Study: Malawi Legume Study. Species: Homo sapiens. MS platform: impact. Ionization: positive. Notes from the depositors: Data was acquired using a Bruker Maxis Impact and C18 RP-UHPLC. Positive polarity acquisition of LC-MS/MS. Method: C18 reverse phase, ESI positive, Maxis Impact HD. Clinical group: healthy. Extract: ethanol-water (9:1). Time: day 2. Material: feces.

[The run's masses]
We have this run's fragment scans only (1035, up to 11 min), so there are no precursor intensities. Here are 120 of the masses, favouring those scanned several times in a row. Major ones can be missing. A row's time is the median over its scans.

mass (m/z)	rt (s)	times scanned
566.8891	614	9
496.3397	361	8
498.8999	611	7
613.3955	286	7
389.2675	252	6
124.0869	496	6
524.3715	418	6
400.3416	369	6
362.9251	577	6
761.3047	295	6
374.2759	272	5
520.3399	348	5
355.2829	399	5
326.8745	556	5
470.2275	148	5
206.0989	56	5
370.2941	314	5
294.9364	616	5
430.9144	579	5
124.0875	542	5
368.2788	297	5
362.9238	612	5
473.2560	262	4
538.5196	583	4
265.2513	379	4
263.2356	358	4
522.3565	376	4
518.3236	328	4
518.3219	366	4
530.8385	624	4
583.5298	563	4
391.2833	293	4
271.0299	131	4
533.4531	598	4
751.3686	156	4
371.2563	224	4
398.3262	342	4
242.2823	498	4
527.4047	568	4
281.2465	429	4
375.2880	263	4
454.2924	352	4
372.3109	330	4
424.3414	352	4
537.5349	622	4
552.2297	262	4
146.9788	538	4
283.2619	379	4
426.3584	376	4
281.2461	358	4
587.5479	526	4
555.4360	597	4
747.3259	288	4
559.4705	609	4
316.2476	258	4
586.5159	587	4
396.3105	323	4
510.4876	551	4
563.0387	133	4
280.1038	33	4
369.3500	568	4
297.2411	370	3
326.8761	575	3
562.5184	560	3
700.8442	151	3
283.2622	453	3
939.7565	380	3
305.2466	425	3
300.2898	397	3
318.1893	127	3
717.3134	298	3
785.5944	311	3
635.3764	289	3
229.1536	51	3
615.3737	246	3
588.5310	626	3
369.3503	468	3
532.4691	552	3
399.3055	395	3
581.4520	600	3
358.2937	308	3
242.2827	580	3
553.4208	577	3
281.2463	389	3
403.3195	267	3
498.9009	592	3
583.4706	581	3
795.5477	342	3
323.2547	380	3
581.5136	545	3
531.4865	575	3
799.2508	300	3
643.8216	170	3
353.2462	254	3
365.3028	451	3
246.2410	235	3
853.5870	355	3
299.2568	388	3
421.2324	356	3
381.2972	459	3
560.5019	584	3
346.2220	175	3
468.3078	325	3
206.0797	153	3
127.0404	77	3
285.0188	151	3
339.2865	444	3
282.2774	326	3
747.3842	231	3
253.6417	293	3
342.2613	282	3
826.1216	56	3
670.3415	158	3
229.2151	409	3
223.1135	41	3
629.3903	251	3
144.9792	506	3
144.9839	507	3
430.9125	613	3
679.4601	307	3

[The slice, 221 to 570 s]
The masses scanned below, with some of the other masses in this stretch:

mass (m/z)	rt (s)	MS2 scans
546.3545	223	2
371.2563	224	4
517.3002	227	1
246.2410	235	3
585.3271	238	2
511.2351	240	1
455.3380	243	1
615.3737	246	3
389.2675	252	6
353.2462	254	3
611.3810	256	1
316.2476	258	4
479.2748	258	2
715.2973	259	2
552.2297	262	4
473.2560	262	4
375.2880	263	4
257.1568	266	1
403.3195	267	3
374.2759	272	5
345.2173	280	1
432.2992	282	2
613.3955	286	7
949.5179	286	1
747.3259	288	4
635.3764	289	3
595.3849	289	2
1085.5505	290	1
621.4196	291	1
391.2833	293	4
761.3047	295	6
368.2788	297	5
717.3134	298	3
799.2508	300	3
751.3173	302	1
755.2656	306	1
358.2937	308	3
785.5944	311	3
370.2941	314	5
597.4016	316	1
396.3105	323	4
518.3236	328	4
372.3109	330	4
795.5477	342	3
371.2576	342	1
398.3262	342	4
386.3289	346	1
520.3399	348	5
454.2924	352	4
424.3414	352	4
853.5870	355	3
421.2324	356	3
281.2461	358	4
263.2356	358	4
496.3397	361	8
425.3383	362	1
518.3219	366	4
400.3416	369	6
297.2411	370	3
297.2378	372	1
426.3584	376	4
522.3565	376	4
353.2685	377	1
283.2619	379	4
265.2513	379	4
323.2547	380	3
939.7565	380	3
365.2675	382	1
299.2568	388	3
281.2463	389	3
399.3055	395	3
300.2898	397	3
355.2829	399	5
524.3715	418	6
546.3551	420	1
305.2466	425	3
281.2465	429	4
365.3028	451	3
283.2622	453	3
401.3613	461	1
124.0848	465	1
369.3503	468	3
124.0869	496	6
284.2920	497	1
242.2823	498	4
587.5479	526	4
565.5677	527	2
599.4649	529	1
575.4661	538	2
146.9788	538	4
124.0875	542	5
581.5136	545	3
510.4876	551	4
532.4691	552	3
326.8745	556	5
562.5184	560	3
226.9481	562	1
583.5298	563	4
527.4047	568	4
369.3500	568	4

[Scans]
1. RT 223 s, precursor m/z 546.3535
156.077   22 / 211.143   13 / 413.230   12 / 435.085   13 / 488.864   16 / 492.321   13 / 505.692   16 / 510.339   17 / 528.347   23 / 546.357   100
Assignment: Composition C30H48N3O6+; not identified further. A better scan would help confirm this.

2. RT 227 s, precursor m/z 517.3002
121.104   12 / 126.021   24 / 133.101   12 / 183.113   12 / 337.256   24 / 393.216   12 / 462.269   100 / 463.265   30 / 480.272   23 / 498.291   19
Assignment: Candidate ion formulas, none certain: C27H41N4O6+, score 0.14. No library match.

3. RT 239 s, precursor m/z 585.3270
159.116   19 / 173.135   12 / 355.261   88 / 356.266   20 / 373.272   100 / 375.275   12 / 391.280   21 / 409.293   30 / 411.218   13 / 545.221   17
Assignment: Best ion formula, uncertain: C30H49O11+. Estimated probability 0.78. Class: Steroids and steroid derivatives.
Peaks: 159.116 C12H15+; 355.261 C24H35O2+; 373.272 C24H37O3+; 391.280 C24H39O4+; 409.293 C24H41O5+; 411.218 C18H35O10+

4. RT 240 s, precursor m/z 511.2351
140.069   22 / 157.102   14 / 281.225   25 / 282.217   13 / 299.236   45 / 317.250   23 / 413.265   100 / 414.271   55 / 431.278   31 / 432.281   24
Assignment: Ion C24H40NaO8S+, likely [M+Na]+ of C24H40O8S; structure open. A better scan would help confirm this. Estimated probability 0.74.
Peaks: 157.102 C12H13+; 413.265 C24H38NaO4+; 431.278 C24H40NaO5+

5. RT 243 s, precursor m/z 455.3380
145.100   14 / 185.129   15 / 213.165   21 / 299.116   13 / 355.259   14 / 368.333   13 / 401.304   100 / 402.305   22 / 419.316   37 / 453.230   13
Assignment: Best ion formula, uncertain: C26H47O6+. A better scan would help confirm this. Estimated probability 0.81.
Peaks: 145.100 C11H13+; 213.165 C16H21+; 355.259 C24H35O2+; 401.304 C26H41O3+; 419.316 C26H43O4+
Chance of each structure for C26H46O6 [M+H]+: 27-Norcholestanehexol, CC(CCC(O)C(O)CO)C1CCC2C3C(O)CC4CC(O)CCC4(C)C3CC(O)C12C: 15%; not listed: 85%

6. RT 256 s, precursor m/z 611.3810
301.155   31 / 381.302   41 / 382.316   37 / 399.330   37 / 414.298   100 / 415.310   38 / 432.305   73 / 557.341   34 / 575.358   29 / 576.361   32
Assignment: Composition C33H55O10+; not identified further. A better scan would help confirm this. Estimated probability 0.96.
Peaks: 301.155 C22H21O+; 381.302 C23H41O4+; 557.341 C33H49O7+; 575.358 C33H51O8+

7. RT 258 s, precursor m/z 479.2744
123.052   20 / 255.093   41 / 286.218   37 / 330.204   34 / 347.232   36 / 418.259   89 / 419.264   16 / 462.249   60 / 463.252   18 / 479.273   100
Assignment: Best ion formula, uncertain: C25H39N2O7+. Estimated probability 0.71.
Peaks: 255.093 C18H11N2+; 286.218 C19H28NO+; 330.204 C20H28NO3+; 347.232 C20H31N2O3+; 418.259 C24H36NO5+; 462.249 C25H36NO7+; 479.273 C25H39N2O7+ precursor

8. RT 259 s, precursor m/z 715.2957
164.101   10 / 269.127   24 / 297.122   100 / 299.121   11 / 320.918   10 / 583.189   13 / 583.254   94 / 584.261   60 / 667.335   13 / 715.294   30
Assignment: Ion C38H43N4O10+, likely [M+H]+ of C38H42N4O10; structure open. Estimated probability 0.85. Class: Tetrapyrroles and derivatives. A better scan would help confirm this.

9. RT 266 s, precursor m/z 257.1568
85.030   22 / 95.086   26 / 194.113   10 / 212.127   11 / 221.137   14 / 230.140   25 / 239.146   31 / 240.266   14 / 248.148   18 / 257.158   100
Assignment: Precursor loses H2O to 239.146, 2 H2O to 221.137. Small ions: 95.086 C7H11+, 85.030 C4H5O2+. No formula scored well. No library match.

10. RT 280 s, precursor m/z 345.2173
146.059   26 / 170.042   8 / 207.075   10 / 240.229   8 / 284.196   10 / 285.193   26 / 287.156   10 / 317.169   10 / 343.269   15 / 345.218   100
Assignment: Composition C20H29N2O3+; not identified further. A better scan would help confirm this.

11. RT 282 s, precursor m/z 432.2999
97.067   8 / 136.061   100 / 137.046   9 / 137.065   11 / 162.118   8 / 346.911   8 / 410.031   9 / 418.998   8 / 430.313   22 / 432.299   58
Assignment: Best ion formula, uncertain: C23H38N5O3+. A better scan would help confirm this. Estimated probability 0.72.
Peaks: 136.061 C5H6N5+; 137.046 C5H5N4O+; 432.299 C23H38N5O3+ precursor
Chance of each structure for C23H37N5O3 [M+H]+: O=C(O)CCCCCCCCCCCCCCCCC(=O)Nc1ncnc2nc[nH]c12 (in silico): 10%; 10-(6-aminopurin-9-yl)-8-oxooctadecanoic acid, CCCCCCCCC(CC(=O)CCCCCCC(=O)O)n1cnc2c(N)ncnc21: 4%; not listed: 86%

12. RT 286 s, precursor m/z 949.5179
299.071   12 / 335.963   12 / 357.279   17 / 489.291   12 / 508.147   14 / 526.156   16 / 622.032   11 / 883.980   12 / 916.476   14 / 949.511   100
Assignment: Best ion formula, uncertain: C48H78NaO17+. A better scan would help confirm this.

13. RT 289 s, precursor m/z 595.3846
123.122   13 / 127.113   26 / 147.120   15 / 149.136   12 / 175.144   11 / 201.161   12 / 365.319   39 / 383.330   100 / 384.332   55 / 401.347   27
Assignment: Best ion formula, uncertain: C33H55O9+. Estimated probability 0.69. Class: Steroids and steroid derivatives.
Peaks: 127.113 C8H15O+; 365.319 C27H41+; 383.330 C27H43O+

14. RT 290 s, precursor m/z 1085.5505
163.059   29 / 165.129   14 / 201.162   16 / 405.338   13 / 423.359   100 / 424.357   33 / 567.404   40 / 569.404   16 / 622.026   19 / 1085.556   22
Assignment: Best ion formula, uncertain: C54H85O22+. Estimated probability 0.80.
Peaks: 163.059 C6H11O5+; 201.162 C15H21+; 405.338 C26H45O3+; 423.359 C30H47O+; 1085.556 C54H85O22+ precursor
Chance of each structure: CC1=C(O)C(=O)CC(OC2CC(C)(C)CC3C4=CCC5C6(C)CCC(OC7OC(C(=O)O)C(O)C(O)C7OC7OC(CO)C(O)C(O)C7OC7OC(CO)C(O)C(O)C7O)C(C)(CO)C6CCC5(C)C4(C)CCC23C)O1 as [M+H]+: 23%; CC1OC(OC2C(OC3C(OC4CCC5(C)C(CCC6(C)C5CC=C5C7CC(C)(C)CCC7(C(=O)OC7OC(CO)C(O)C(O)C7O)CCC56C)C4(C)C)OC(C(=O)O)C(O)C3O)OC(CO)C(O)C2O)C(O)C(O)C1O as [M+H-H2O]+: 6%; CC1=C(O)C(=O)CC(OC23CCC(C)(C)CC2C2=CCC4C5(C)CCC(OC6OC(C(=O)O)C(O)C(O)C6OC6OC(CO)C(O)C(O)C6OC6OC(CO)C(O)C(O)C6O)C(C)(CO)C5CCC4(C)C2(C)CC3C)O1 as [M+H]+: 6%; Aesculioside IIj, CC=C(C)C(=O)OC1C(OC(C)=O)C2(CO)C(O)CC3(C)C(=CCC4C5(C)CCC(OC6OC(C(=O)O)C(O)C(OC7OC(CO)C(O)C7O)C6OC6OC(CO)C(O)C(O)C6O)C(C)(C)C5CCC43C)C2CC1(C)C as [M+H]+: 6%; not listed: 59%

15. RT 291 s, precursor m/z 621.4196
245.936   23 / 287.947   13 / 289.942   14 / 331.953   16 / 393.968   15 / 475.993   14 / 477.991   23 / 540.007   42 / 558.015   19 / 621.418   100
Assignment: Composition C30H62NaO11+; not identified further. Another ion of the same compound would help confirm this. Some main peaks are unassigned, so the spectrum may be mixed.

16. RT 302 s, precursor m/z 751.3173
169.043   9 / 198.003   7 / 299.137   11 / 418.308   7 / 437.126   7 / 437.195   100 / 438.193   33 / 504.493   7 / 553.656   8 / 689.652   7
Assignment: Candidate ion formulas, none certain: C39H51N4O7S2+, score 0.18. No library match.

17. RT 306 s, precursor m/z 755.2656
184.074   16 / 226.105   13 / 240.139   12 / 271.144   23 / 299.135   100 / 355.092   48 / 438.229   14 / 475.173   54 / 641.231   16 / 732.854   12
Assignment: Candidate ion formulas, none certain: C28H48N2NaO20+, score 0.11. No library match.

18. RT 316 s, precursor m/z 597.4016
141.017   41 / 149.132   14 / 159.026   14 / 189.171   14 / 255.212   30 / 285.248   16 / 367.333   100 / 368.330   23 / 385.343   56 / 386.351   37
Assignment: Best ion formula, uncertain: C33H57O9+. A better scan would help confirm this. Estimated probability 0.88.
Peaks: 141.017 C6H5O4+; 149.132 C11H17+; 255.212 C19H27+; 367.333 C27H43+; 385.343 C27H45O+

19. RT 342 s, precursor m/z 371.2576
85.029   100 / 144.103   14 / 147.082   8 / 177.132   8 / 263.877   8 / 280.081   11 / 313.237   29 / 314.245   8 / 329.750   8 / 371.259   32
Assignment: Best ion formula, uncertain: C24H35O3+. A better scan would help confirm this. Estimated probability 0.78.
Peaks: 85.029 C4H5O2+; 147.082 C10H11O+; 371.259 C24H35O3+ precursor

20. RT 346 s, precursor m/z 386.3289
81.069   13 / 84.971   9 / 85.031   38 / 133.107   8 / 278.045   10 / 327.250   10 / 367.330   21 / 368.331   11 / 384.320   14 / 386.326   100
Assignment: Best ion formula, uncertain: C22H44NO4+. A better scan would help confirm this.

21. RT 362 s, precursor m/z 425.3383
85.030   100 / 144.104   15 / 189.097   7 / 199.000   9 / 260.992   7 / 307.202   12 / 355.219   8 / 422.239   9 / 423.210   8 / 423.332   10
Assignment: Small ions: 85.030 C4H5O2+. No formula scored well. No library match.

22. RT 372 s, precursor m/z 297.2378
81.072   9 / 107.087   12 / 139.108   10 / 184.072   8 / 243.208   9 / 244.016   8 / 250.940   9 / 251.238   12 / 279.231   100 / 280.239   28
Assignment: Composition C18H33O3+; not identified further. A better scan would help confirm this. Estimated probability 0.97.
Peaks: 243.208 C18H27+; 251.238 C17H31O+; 279.231 C18H31O2+

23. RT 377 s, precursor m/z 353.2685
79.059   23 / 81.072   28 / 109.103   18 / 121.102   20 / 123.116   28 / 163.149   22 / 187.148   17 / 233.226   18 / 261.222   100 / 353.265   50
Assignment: A weak lead: MG 18:3, C21H36O4, [M+H]+. Estimated probability 0.58.
Peaks: 109.103 C8H13+; 121.102 C9H13+; 123.116 C9H15+; 163.149 C12H19+; 187.148 C14H19+; 233.226 C17H29+; 261.222 C18H29O+; 353.265 C21H37O4+ precursor

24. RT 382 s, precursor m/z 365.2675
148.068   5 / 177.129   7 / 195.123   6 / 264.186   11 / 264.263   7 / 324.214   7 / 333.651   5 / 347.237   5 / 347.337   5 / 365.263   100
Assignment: Best ion formula, uncertain: C20H38NaO4+. Another ion of the same compound would help confirm this.

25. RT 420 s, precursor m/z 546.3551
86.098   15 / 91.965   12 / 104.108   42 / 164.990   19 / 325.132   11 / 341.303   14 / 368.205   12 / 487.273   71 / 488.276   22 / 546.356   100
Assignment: A weak lead: LPC 18:0, C26H54NO7P, [M+Na]+. Estimated probability 0.58.
Peaks: 86.098 C5H12N+; 104.108 C5H14NO+; 341.303 C21H41O3+; 487.273 C23H45NaO7P+; 546.356 C26H54NNaO7P+ precursor

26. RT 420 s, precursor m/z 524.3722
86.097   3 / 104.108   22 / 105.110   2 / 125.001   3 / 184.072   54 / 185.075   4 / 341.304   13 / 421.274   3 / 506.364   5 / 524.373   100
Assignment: Elutes with scan 25, and together they fit one molecule, C26H54NO7P, as [M+Na]+ there and [M+H]+ here. C26H54NO7P, [M+H]+: LPC 18:0 or an isomer (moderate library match). The spectrum gives chain length, not branching or attachment site. (lysophosphatidylcholine).
Peaks: 86.097 C5H12N+; 104.108 C5H14NO+; 125.001 C2H6O4P+; 184.072 C5H15NO4P+; 341.304 C21H41O3+; 506.364 C26H53NO6P+; 524.373 C26H55NO7P+ precursor

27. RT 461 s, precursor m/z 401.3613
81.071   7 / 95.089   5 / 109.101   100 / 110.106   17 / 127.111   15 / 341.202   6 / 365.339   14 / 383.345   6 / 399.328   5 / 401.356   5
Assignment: Best ion formula, uncertain: C24H49O4+. Another ion of the same compound would help confirm this. Estimated probability 0.87.
Peaks: 81.071 C6H9+; 109.101 C8H13+; 127.111 C8H15O+; 365.339 C24H45O2+

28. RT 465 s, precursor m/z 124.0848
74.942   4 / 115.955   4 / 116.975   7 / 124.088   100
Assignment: Best ion formula, uncertain: C6H10N3+. A better scan would help confirm this.

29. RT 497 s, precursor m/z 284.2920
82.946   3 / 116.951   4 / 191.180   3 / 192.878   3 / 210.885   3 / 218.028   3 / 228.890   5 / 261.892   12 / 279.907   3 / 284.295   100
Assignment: Best ion formula, uncertain: C18H38NO+. A better scan would help confirm this.

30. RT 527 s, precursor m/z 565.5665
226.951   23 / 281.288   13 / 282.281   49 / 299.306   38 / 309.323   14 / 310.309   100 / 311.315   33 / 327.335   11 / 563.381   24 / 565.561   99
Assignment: Tentatively N-[2-(hexadecanoylamino)ethyl]octadecanamide, CCCCCCCCCCCCCCCCCC(=O)NCCNC(=O)CCCCCCCCCCCCCCC or a related isomer (C36H72N2O2, [M+H]+). A better scan would help confirm this. Estimated probability 0.68.
Peaks: 282.281 C18H36NO+; 299.306 C18H39N2O+; 309.323 C20H41N2+; 310.309 C20H40NO+; 327.335 C20H43N2O+; 565.561 C36H73N2O2+ precursor

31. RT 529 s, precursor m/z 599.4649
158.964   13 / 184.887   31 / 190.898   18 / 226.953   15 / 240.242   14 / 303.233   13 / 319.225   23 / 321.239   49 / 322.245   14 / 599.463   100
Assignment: Best ion formula, uncertain: C38H63O5+. A better scan would help confirm this.

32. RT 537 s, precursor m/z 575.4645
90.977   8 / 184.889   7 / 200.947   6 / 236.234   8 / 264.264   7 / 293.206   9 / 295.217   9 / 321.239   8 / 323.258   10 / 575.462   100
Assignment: Best ion formula, uncertain: C36H63O5+. A better scan would help confirm this.

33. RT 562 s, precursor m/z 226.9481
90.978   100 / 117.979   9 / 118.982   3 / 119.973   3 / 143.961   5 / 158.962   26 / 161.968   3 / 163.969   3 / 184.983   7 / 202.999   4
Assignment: Likely inorganic or metal-containing ion. Estimated probability 0.80.

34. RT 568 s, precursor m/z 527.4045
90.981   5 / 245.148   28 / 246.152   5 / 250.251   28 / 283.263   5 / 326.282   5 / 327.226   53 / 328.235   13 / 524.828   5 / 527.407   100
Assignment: Candidate ion formulas, none certain: C29H55N2O6+, score 0.16. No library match.

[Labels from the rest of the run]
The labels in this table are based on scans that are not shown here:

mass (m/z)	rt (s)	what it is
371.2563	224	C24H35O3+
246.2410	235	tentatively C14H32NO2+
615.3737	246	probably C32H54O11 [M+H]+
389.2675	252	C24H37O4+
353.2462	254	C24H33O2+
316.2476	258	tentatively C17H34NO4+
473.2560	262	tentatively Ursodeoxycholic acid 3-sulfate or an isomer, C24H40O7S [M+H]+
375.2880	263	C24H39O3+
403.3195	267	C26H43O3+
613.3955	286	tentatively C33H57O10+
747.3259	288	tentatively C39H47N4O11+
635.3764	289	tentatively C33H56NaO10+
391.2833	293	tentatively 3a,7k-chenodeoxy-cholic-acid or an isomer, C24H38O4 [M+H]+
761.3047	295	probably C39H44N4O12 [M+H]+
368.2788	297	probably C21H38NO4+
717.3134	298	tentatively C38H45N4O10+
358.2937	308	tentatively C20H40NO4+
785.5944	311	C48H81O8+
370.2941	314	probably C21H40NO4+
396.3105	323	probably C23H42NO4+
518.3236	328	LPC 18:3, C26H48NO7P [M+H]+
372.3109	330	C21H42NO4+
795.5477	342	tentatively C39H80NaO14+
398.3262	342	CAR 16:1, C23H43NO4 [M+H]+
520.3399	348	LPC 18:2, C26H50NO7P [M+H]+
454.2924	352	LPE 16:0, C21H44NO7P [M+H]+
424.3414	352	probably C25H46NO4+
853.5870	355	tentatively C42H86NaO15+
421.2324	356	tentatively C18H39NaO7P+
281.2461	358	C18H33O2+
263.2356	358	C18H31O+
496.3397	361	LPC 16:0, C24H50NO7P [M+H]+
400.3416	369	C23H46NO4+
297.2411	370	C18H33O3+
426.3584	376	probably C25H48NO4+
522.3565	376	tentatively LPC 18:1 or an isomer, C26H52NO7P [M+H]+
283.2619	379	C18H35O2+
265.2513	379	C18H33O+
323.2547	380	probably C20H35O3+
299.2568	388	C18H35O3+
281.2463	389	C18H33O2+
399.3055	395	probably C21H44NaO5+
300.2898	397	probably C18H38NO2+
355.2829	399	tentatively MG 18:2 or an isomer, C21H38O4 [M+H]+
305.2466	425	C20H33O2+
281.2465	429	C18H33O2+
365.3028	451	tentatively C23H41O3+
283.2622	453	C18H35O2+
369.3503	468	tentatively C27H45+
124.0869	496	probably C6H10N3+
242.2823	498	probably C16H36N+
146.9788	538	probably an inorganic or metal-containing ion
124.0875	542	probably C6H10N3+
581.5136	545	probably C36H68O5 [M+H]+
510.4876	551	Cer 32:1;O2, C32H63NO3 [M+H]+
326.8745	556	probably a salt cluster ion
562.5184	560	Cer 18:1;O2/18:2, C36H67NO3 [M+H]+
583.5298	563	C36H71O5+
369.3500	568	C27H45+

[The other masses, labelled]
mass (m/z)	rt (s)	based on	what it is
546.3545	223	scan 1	probably C30H48N3O6+
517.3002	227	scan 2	unknown
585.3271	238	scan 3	tentatively C30H49O11+
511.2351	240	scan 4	probably C24H40O8S [M+Na]+
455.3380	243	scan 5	tentatively C26H47O6+
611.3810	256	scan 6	probably C33H55O10+
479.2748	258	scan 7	tentatively C25H39N2O7+
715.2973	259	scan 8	probably C38H42N4O10 [M+H]+
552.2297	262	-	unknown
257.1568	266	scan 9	unknown
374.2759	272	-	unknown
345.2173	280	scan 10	probably C20H29N2O3+
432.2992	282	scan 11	tentatively C23H38N5O3+
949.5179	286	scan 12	tentatively C48H78NaO17+
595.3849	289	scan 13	tentatively C33H55O9+
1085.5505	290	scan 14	tentatively C54H85O22+
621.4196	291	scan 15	probably C30H62NaO11+ (the spectrum may be mixed)
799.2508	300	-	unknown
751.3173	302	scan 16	unknown
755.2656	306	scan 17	unknown
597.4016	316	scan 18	tentatively C33H57O9+
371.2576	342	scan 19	tentatively C24H35O3+
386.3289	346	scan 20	tentatively C22H44NO4+
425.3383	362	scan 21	unknown
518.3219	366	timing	probably [M+Na]+ of the molecule that gives 496.3397 (LPC 16:0)
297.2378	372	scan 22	probably C18H33O3+
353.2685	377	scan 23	tentatively MG 18:3, C21H36O4 [M+H]+
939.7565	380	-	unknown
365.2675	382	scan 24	tentatively C20H38NaO4+
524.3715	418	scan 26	tentatively LPC 18:0 or an isomer, C26H54NO7P [M+H]+
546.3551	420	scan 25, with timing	probably [M+Na]+ of the molecule that gives 524.3715 (tentatively LPC 18:0 or an isomer)
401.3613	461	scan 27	tentatively C24H49O4+
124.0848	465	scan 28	tentatively C6H10N3+
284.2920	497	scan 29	tentatively C18H38NO+
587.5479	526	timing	probably [M+Na]+ of the molecule that gives 565.5677 (tentatively N-[2-(hexadecanoylamino)ethyl]octadecanamide or an isomer), usually a lab contaminant
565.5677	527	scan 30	tentatively N-[2-(hexadecanoylamino)ethyl]octadecanamide or an isomer, C36H72N2O2 [M+H]+, usually a lab contaminant
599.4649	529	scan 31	tentatively C38H63O5+
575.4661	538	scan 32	tentatively C36H63O5+
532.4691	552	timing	probably [M+Na]+ of the molecule that gives 510.4876 (Cer 32:1;O2)
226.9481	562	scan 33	probably an inorganic or metal-containing ion
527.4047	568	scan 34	unknown

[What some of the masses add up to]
- At 361 s, 2 masses probably come from one molecule, LPC 16:0 (C24H50NO7P): 496.3397 [M+H]+ and 518.3219 [M+Na]+.
- At 418 s, 2 masses probably come from one molecule, tentatively LPC 18:0 or an isomer (C26H54NO7P): 524.3715 [M+H]+ and 546.3551 [M+Na]+.
- At 527 s, 2 masses probably come from one molecule, tentatively N-[2-(hexadecanoylamino)ethyl]octadecanamide or an isomer (C36H72N2O2), usually a lab contaminant: 565.5677 [M+H]+ and 587.5479 [M+Na]+.
- At 551 s, 2 masses probably come from one molecule, Cer 32:1;O2 (C32H63NO3): 510.4876 [M+H]+ and 532.4691 [M+Na]+.